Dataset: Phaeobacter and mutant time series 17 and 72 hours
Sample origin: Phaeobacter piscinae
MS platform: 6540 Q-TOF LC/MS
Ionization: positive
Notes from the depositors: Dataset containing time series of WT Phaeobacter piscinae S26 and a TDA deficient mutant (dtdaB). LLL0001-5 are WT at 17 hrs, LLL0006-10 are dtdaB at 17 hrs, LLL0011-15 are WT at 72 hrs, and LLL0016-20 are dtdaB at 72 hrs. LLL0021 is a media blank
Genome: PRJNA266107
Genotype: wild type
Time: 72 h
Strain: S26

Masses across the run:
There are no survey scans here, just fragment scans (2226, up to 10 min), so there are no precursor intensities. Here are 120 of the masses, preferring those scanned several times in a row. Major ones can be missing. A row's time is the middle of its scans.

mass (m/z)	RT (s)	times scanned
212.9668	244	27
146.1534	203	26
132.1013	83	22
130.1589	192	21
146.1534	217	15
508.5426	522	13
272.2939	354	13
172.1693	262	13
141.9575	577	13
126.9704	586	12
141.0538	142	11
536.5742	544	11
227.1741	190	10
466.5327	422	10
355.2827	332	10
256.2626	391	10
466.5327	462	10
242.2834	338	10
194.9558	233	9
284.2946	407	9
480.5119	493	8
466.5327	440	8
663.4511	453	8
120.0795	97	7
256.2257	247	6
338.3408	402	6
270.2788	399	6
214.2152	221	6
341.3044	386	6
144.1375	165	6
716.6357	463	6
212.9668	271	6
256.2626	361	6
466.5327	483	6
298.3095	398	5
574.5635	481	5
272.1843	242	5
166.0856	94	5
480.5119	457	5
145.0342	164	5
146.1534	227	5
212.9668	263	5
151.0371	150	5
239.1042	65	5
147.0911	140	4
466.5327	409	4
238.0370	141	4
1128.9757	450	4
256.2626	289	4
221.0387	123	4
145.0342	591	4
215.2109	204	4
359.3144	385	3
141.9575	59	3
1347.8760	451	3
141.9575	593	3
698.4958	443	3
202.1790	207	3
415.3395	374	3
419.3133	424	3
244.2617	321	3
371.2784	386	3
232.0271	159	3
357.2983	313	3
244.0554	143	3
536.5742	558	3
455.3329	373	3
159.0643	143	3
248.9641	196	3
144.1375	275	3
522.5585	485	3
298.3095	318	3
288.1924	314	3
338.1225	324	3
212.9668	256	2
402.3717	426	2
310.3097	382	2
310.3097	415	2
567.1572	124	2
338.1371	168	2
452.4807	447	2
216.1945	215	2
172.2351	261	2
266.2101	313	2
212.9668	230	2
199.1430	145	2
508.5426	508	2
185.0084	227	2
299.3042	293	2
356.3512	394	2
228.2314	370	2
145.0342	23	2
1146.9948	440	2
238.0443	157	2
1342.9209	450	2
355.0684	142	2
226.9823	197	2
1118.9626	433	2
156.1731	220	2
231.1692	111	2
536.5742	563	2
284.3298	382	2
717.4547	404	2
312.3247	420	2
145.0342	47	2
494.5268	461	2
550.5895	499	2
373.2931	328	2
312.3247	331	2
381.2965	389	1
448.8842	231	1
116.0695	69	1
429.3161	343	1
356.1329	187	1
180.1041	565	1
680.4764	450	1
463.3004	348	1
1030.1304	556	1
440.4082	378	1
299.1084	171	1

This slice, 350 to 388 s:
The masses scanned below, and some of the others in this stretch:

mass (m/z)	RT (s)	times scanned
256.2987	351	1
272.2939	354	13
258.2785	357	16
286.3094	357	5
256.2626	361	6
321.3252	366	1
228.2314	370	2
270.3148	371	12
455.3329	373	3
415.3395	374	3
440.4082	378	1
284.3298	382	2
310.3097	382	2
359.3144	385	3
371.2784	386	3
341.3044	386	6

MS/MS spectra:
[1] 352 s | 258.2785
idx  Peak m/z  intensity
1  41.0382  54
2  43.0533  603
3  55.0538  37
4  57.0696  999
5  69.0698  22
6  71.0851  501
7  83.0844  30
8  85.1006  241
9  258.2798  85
The ion is C16H36NO+.
Peak formulas, by exact mass: 41.0382 C3H5+ | 43.0533 C3H7+ | 57.0696 C4H9+ | 71.0851 C5H11+ (loss of C11H25NO) | 85.1006 C6H13+ (loss of C10H23NO) | 258.2798 C16H36NO+ precursor

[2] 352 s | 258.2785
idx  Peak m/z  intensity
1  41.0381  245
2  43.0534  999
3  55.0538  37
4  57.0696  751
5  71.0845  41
The ion is C16H36NO+.
Peak formulas, by exact mass: 41.0381 C3H5+ | 43.0534 C3H7+ | 57.0696 C4H9+ | 71.0845 C5H11+ (loss of C11H25NO)

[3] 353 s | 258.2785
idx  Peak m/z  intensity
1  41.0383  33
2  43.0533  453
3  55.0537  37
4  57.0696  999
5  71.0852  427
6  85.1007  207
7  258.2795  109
The ion is C16H36NO+.
Peak formulas, by exact mass: 43.0533 C3H7+ | 57.0696 C4H9+ | 71.0852 C5H11+ (loss of C11H25NO) | 85.1007 C6H13+ (loss of C10H23NO) | 258.2795 C16H36NO+ precursor

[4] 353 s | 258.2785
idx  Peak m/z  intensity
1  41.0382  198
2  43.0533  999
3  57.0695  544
The ion is C16H36NO+.
Peak formulas, by exact mass: 41.0382 C3H5+ | 43.0533 C3H7+ | 57.0695 C4H9+

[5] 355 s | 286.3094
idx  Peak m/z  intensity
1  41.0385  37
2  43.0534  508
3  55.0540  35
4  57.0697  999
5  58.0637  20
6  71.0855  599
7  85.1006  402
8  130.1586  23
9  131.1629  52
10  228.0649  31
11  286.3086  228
The ion is C18H40NO+.
Peak formulas, by exact mass: 43.0534 C3H7+ | 57.0697 C4H9+ | 71.0855 C5H11+ | 85.1006 C6H13+ | 286.3086 C18H40NO+ precursor

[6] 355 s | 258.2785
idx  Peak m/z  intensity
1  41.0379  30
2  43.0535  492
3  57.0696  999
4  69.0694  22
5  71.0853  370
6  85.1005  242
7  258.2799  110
The ion is C16H36NO+.
Peak formulas, by exact mass: 43.0535 C3H7+ | 57.0696 C4H9+ | 71.0853 C5H11+ (loss of C11H25NO) | 85.1005 C6H13+ (loss of C10H23NO) | 258.2799 C16H36NO+ precursor

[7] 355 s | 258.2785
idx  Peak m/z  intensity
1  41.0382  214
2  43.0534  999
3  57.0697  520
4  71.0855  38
The ion is C16H36NO+.
Peak formulas, by exact mass: 41.0382 C3H5+ | 43.0534 C3H7+ | 57.0697 C4H9+

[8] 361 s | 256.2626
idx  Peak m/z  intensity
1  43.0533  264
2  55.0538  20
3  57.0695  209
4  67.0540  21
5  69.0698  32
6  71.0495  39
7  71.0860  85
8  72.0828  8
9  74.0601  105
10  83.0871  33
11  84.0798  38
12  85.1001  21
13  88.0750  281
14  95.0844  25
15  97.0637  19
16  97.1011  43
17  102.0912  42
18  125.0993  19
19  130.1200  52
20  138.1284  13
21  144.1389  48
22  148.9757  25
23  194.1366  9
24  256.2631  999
Likely Palmitamide, CCCCCCCCCCCCCCCC(N)=O or a close isomer (C16H33NO, [M+H]+).
Peak formulas, by exact mass: 43.0533 C3H7+ | 55.0538 C4H7+ | 57.0695 C4H9+ (loss of C12H25NO) | 67.0540 C5H7+ | 69.0698 C5H9+ (loss of C11H25NO) | 71.0495 C4H7O+ (loss of C12H27N) | 71.0860 C5H11+ (loss of C11H23NO) | 74.0601 C3H8NO+ (loss of C13H26) | 84.0798 C5H10N+ (loss of C11H24O) | 85.1001 C6H13+ (loss of C10H21NO) | 88.0750 C4H10NO+ (loss of C12H24) | 95.0844 C7H11+ | 97.0637 C6H9O+ | 97.1011 C7H13+ (loss of C9H21NO) | 102.0912 C5H12NO+ (loss of C11H22) | 138.1284 C9H16N+ | 144.1389 C8H18NO+ (loss of C8H16) | 256.2631 C16H34NO+ precursor

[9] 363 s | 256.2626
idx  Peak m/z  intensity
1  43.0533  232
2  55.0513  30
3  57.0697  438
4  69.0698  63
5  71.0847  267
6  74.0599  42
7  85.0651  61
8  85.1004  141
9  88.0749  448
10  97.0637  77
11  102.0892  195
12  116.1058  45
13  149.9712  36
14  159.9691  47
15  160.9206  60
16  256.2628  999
Likely Palmitamide, CCCCCCCCCCCCCCCC(N)=O or a close isomer (C16H33NO, [M+H]+). Likely class: Fatty Acyls.
Peak formulas, by exact mass: 43.0533 C3H7+ | 57.0697 C4H9+ (loss of C12H25NO) | 69.0698 C5H9+ (loss of C11H25NO) | 71.0847 C5H11+ (loss of C11H23NO) | 74.0599 C3H8NO+ (loss of C13H26) | 85.0651 C5H9O+ (loss of C11H25N) | 85.1004 C6H13+ (loss of C10H21NO) | 88.0749 C4H10NO+ (loss of C12H24) | 97.0637 C6H9O+ | 116.1058 C6H14NO+ (loss of C10H20) | 256.2628 C16H34NO+ precursor

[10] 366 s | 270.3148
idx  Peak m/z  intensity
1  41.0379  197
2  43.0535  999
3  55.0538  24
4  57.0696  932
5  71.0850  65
The ion is C18H40N+. This scan alone may not settle the call.
Peak formulas, by exact mass: 41.0379 C3H5+ | 43.0535 C3H7+ | 57.0696 C4H9+ | 71.0850 C5H11+ (loss of C13H29N)

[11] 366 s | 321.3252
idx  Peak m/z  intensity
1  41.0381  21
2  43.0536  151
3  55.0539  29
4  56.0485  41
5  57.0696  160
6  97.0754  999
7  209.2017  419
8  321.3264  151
C21H41N2+; most likely C21H41N2 as [M]+. No structure assigned.
Ranked candidates for C21H41N2 [M]+: 2-ethyl-1,3-dioctylimidazol-1-ium, CCCCCCCCn1cc[n+](CCCCCCCC)c1CC 0.17 | none of these 0.83
Peak formulas, by exact mass: 43.0536 C3H7+ | 56.0485 C3H6N+ | 57.0696 C4H9+ | 97.0754 C5H9N2+ | 209.2017 C13H25N2+ (loss of C8H16) | 321.3264 C21H41N2+ precursor

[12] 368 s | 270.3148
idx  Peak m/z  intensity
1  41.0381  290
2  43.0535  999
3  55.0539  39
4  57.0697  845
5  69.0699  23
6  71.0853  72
The ion is C18H40N+. This scan alone may not settle the call.
Peak formulas, by exact mass: 41.0381 C3H5+ | 43.0535 C3H7+ | 57.0697 C4H9+ | 71.0853 C5H11+ (loss of C13H29N)

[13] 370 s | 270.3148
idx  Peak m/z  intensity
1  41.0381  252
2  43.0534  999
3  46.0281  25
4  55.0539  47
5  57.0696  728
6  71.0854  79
The ion is C18H40N+. Likely class: Organonitrogen compounds. This scan alone may not settle the call.
Peak formulas, by exact mass: 41.0381 C3H5+ | 43.0534 C3H7+ | 55.0539 C4H7+ | 57.0696 C4H9+ | 71.0854 C5H11+ (loss of C13H29N)

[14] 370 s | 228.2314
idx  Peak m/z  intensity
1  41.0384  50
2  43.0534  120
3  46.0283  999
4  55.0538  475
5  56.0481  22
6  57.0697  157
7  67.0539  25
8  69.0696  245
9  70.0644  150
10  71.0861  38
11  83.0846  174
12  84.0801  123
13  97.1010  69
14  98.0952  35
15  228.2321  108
C14H30NO+; most likely C14H29NO as [M+H]+. No structure assigned.
Ranked candidates for C14H29NO [M+H]+: N-tetradecylidenehydroxylamine, CCCCCCCCCCCCCC=NO 0.18 | N-tridecylmethanimine oxide, C=[N+]([O-])CCCCCCCCCCCCC 0.04 | none of these 0.78
Peak formulas, by exact mass: 41.0384 C3H5+ (loss of C11H25NO) | 43.0534 C3H7+ (loss of C11H23NO) | 46.0283 CH4NO+ (loss of C13H26) | 55.0538 C4H7+ (loss of C10H23NO) | 57.0697 C4H9+ (loss of C10H21NO) | 69.0696 C5H9+ (loss of C9H21NO) | 70.0644 C4H8N+ (loss of C10H22O) | 83.0846 C6H11+ (loss of C8H19NO) | 84.0801 C5H10N+ (loss of C9H20O) | 97.1010 C7H13+ (loss of C7H17NO) | 228.2321 C14H30NO+ precursor

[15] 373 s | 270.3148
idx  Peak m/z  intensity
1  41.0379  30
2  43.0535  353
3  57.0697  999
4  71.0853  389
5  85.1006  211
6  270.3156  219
The ion is C18H40N+.
Peak formulas, by exact mass: 43.0535 C3H7+ | 57.0697 C4H9+ | 71.0853 C5H11+ (loss of C13H29N) | 85.1006 C6H13+ (loss of C12H27N) | 270.3156 C18H40N+ precursor

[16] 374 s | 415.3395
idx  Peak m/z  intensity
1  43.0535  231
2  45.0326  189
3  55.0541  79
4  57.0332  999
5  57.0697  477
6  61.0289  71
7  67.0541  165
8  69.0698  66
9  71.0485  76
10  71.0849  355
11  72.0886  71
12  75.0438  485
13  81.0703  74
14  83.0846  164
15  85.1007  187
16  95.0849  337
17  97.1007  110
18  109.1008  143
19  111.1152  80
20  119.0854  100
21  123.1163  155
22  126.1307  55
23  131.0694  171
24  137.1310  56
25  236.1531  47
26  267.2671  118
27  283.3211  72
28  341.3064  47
C24H47O5+; most likely C24H46O5 as [M+H]+. No structure assigned.
Ranked candidates for C24H48O6 [M+H-H2O]+: 3-(2,3-Dihydroxypropoxy)-2-hydroxypropyl stearate, CCCCCCCCCCCCCCCCCC(=O)OCC(O)COCC(O)CO 0.11 | [2-(2,3-dihydroxypropoxy)-3-hydroxypropyl] octadecanoate, CCCCCCCCCCCCCCCCCC(=O)OCC(CO)OCC(O)CO 0.03 | none of these 0.86
Peak formulas, by exact mass: 43.0535 C3H7+ | 45.0326 C2H5O+ | 55.0541 C4H7+ | 57.0332 C3H5O+ | 57.0697 C4H9+ | 61.0289 C2H5O2+ | 67.0541 C5H7+ | 69.0698 C5H9+ | 71.0485 C4H7O+ | 71.0849 C5H11+ | 75.0438 C3H7O2+ | 81.0703 C6H9+ | 83.0846 C6H11+ | 85.1007 C6H13+ | 95.0849 C7H11+ | 97.1007 C7H13+ | 109.1008 C8H13+ | 119.0854 C9H11+ | 123.1163 C9H15+ | 131.0694 C6H11O3+ | 267.2671 C18H35O+ (loss of C6H12O4) | 341.3064 C21H41O3+ (loss of C3H6O2)

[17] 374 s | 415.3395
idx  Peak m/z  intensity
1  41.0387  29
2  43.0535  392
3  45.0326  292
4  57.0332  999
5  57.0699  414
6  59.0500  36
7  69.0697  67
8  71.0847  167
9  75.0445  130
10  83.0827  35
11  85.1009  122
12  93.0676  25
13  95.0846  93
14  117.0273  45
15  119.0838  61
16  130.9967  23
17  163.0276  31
C24H47O5+; most likely C24H46O5 as [M+H]+. No structure assigned.
Peak formulas, by exact mass: 43.0535 C3H7+ | 45.0326 C2H5O+ | 57.0332 C3H5O+ | 57.0699 C4H9+ | 69.0697 C5H9+ | 71.0847 C5H11+ | 75.0445 C3H7O2+ | 85.1009 C6H13+ | 95.0846 C7H11+

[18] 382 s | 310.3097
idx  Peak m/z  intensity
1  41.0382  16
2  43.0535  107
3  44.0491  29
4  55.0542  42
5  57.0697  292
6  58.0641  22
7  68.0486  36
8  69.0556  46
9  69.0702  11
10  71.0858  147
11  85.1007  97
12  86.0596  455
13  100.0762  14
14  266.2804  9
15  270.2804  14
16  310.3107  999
The ion is C20H40NO+.
Peak formulas, by exact mass: 43.0535 C3H7+ | 44.0491 C2H6N+ | 55.0542 C4H7+ | 57.0697 C4H9+ | 58.0641 C3H8N+ | 68.0486 C4H6N+ | 71.0858 C5H11+ | 85.1007 C6H13+ | 86.0596 C4H8NO+ | 310.3107 C20H40NO+ precursor

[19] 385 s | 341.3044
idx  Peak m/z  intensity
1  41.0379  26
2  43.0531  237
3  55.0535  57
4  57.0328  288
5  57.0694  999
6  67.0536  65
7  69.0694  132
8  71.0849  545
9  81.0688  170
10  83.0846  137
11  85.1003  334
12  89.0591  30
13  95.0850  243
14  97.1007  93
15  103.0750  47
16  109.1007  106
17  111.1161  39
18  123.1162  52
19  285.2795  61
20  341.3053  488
The ion is C21H41O3+.
Peak formulas, by exact mass: 43.0531 C3H7+ | 55.0535 C4H7+ | 57.0328 C3H5O+ | 57.0694 C4H9+ | 67.0536 C5H7+ | 69.0694 C5H9+ | 71.0849 C5H11+ | 81.0688 C6H9+ | 83.0846 C6H11+ | 85.1003 C6H13+ | 95.0850 C7H11+ | 97.1007 C7H13+ | 103.0750 C5H11O2+ | 109.1007 C8H13+ | 123.1162 C9H15+ | 285.2795 C18H37O2+ (loss of C3H4O) | 341.3053 C21H41O3+ precursor

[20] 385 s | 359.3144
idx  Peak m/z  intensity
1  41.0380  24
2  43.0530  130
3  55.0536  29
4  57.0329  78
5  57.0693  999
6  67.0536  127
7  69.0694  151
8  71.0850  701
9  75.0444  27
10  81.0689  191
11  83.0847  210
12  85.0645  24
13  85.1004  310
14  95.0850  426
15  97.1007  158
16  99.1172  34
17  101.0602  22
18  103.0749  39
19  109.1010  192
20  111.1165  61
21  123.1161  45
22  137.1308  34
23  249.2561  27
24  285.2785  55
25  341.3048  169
C21H43O4+; most likely C21H42O4 as [M+H]+. No structure assigned.
Peak formulas, by exact mass: 57.0329 C3H5O+ | 57.0693 C4H9+ | 67.0536 C5H7+ | 69.0694 C5H9+ | 71.0850 C5H11+ | 81.0689 C6H9+ | 83.0847 C6H11+ | 85.1004 C6H13+ | 95.0850 C7H11+ | 97.1007 C7H13+ | 109.1010 C8H13+ | 111.1165 C8H15+ | 123.1161 C9H15+ | 285.2785 C18H37O2+ (loss of C3H6O2) | 341.3048 C21H41O3+ (loss of H2O)

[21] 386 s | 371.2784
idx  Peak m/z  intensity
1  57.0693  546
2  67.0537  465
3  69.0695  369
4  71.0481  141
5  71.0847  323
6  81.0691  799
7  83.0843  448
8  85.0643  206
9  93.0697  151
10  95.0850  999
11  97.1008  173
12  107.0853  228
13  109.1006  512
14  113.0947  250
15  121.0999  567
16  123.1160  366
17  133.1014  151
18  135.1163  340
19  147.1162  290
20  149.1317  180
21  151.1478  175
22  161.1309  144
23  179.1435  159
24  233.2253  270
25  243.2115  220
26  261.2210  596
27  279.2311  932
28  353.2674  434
The ion is C21H39O5+.
Peak formulas, by exact mass: 57.0693 C4H9+ | 67.0537 C5H7+ | 69.0695 C5H9+ | 71.0481 C4H7O+ | 71.0847 C5H11+ | 81.0691 C6H9+ | 83.0843 C6H11+ | 85.0643 C5H9O+ | 93.0697 C7H9+ | 95.0850 C7H11+ | 97.1008 C7H13+ | 107.0853 C8H11+ | 109.1006 C8H13+ | 121.0999 C9H13+ | 123.1160 C9H15+ | 133.1014 C10H13+ | 135.1163 C10H15+ | 147.1162 C11H15+ | 149.1317 C11H17+ | 151.1478 C11H19+ | 179.1435 C12H19O+ (loss of C9H20O4) | 233.2253 C17H29+ (loss of C4H10O5) | 243.2115 C18H27+ | 261.2210 C18H29O+ | 279.2311 C18H31O2+ (loss of C3H8O3) | 353.2674 C21H37O4+ (loss of H2O)

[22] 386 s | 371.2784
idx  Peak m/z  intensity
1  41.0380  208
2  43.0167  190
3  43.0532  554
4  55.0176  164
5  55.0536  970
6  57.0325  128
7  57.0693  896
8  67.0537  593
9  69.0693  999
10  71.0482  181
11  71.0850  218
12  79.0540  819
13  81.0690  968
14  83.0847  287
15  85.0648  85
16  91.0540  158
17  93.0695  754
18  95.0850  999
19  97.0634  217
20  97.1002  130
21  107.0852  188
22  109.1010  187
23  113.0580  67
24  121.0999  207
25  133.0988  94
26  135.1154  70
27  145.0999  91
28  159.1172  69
A weak lead: MG 18:2;O, C21H38O5, [M+H]+.
Peak formulas, by exact mass: 41.0380 C3H5+ | 43.0167 C2H3O+ | 43.0532 C3H7+ | 55.0176 C3H3O+ | 55.0536 C4H7+ | 57.0325 C3H5O+ | 57.0693 C4H9+ | 67.0537 C5H7+ | 69.0693 C5H9+ | 71.0482 C4H7O+ | 71.0850 C5H11+ | 79.0540 C6H7+ | 81.0690 C6H9+ | 83.0847 C6H11+ | 85.0648 C5H9O+ | 91.0540 C7H7+ | 93.0695 C7H9+ | 95.0850 C7H11+ | 97.1002 C7H13+ | 107.0852 C8H11+ | 109.1010 C8H13+ | 121.0999 C9H13+ | 145.0999 C11H13+ | 159.1172 C12H15+

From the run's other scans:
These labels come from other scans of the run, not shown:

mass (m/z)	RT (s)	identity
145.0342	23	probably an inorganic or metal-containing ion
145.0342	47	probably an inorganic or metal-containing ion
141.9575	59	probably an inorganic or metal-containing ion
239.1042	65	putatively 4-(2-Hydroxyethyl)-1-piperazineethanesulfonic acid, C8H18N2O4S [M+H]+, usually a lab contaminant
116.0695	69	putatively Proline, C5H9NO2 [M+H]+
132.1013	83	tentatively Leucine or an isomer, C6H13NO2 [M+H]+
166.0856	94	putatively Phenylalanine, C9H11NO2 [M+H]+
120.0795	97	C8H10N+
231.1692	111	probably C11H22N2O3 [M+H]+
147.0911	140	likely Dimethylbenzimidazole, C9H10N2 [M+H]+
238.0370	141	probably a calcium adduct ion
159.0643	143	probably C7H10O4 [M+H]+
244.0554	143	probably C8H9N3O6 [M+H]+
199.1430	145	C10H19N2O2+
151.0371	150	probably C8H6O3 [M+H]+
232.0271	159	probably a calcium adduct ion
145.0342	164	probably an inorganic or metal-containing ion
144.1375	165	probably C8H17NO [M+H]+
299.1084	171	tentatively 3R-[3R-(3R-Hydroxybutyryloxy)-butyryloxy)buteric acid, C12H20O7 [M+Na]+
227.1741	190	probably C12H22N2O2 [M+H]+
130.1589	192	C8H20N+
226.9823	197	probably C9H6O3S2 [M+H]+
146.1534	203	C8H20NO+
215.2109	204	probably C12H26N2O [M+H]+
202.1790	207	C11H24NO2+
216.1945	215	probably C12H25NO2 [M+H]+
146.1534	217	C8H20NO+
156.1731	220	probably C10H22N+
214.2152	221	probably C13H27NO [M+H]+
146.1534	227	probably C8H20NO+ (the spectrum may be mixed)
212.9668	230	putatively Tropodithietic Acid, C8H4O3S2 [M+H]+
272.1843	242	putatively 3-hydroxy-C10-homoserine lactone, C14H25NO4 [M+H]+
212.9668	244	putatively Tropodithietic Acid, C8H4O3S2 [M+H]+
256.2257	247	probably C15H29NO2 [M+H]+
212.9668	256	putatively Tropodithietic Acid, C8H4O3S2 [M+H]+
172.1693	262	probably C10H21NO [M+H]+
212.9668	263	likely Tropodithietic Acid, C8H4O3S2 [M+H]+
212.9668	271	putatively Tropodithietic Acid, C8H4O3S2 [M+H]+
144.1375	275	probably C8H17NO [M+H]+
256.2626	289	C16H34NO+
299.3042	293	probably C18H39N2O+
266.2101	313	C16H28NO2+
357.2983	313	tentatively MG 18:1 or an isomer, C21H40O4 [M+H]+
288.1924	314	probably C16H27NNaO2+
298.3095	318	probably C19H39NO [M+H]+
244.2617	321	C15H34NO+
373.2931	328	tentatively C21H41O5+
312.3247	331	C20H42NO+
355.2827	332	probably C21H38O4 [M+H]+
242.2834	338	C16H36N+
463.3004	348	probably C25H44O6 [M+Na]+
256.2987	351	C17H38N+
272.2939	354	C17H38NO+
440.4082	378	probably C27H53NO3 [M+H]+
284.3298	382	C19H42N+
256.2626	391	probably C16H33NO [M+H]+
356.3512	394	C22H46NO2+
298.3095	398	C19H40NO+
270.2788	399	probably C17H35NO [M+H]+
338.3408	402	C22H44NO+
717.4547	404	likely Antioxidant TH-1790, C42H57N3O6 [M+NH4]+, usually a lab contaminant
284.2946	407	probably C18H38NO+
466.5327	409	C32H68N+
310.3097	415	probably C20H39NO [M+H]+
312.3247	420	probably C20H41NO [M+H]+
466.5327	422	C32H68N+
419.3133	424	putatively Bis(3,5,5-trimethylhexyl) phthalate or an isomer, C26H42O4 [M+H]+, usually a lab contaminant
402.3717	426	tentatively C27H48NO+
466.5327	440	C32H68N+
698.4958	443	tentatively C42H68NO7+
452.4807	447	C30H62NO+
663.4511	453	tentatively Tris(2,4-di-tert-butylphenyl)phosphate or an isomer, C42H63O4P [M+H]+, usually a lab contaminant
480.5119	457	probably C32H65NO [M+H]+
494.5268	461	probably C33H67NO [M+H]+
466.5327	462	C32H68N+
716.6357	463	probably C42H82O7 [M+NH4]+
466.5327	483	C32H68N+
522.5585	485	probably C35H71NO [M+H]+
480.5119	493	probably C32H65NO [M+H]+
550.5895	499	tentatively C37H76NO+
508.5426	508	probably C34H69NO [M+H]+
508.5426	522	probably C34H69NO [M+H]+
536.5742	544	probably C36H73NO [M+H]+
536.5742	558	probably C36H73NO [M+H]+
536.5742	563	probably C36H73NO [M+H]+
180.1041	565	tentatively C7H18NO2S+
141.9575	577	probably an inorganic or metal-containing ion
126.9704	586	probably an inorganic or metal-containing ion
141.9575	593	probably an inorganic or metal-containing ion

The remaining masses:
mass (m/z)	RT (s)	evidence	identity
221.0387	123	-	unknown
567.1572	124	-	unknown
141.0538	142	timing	probably [M+H-H2O]+ of the molecule that gives 159.0643 (C7H10O4)
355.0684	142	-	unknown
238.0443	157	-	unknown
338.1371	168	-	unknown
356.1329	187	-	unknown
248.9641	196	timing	probably [M+Na]+ of the molecule that gives 226.9823 (C9H6O3S2)
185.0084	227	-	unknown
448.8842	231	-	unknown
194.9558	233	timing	probably [M+H-H2O]+ of the molecule that gives 212.9668 (putatively Tropodithietic Acid)
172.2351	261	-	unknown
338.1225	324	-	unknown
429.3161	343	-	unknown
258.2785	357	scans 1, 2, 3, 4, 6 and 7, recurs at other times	C16H36NO+ (perhaps background, or a peak's tail)
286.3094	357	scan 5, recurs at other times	C18H40NO+ (perhaps background, or a peak's tail)
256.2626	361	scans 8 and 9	likely Palmitamide or an isomer, C16H33NO [M+H]+, usually a lab contaminant
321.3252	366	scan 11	probably C21H41N2 [M]+
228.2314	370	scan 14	probably C14H29NO [M+H]+
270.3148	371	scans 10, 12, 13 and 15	probably C18H40N+
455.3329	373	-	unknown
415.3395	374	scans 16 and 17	probably C24H46O5 [M+H]+
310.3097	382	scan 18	C20H40NO+
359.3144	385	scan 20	probably C21H42O4 [M+H]+
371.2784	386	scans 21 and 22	tentatively MG 18:2;O, C21H38O5 [M+H]+
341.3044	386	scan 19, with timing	probably [M+H-H2O]+ of the molecule that gives 359.3144 (C21H42O4)
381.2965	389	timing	probably [M+Na]+ of the molecule that gives 359.3144 (C21H42O4)
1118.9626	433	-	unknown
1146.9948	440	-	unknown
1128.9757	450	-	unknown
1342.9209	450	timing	probably [2M+NH4]+ of the molecule that gives 663.4511 (tentatively Tris(2,4-di-tert-butylphenyl)phosphate or an isomer), usually a lab contaminant
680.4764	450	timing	probably [M+NH4]+ of the molecule that gives 663.4511 (tentatively Tris(2,4-di-tert-butylphenyl)phosphate or an isomer), usually a lab contaminant
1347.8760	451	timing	probably [2M+Na]+ of the molecule that gives 663.4511 (tentatively Tris(2,4-di-tert-butylphenyl)phosphate or an isomer), usually a lab contaminant
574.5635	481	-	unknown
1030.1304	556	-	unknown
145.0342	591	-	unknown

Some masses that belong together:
- At 143 s, 2 masses probably come from one molecule, C7H10O4: 159.0643 [M+H]+ and 141.0538 [M+H-H2O]+.
- At 197 s, 2 masses probably come from one molecule, C9H6O3S2: 226.9823 [M+H]+ and 248.9641 [M+Na]+.
- At 230 s, 2 masses probably come from one molecule, putatively Tropodithietic Acid (C8H4O3S2): 212.9668 [M+H]+ and 194.9558 [M+H-H2O]+.
- At 385 s, 3 masses probably come from one molecule, C21H42O4: 359.3144 [M+H]+, 381.2965 [M+Na]+ and 341.3044 [M+H-H2O]+.
- At 453 s, 4 masses probably come from one molecule, tentatively Tris(2,4-di-tert-butylphenyl)phosphate or an isomer (C42H63O4P), usually a lab contaminant: 663.4511 [M+H]+, 680.4764 [M+NH4]+, 1347.8760 [2M+Na]+ and 1342.9209 [2M+NH4]+.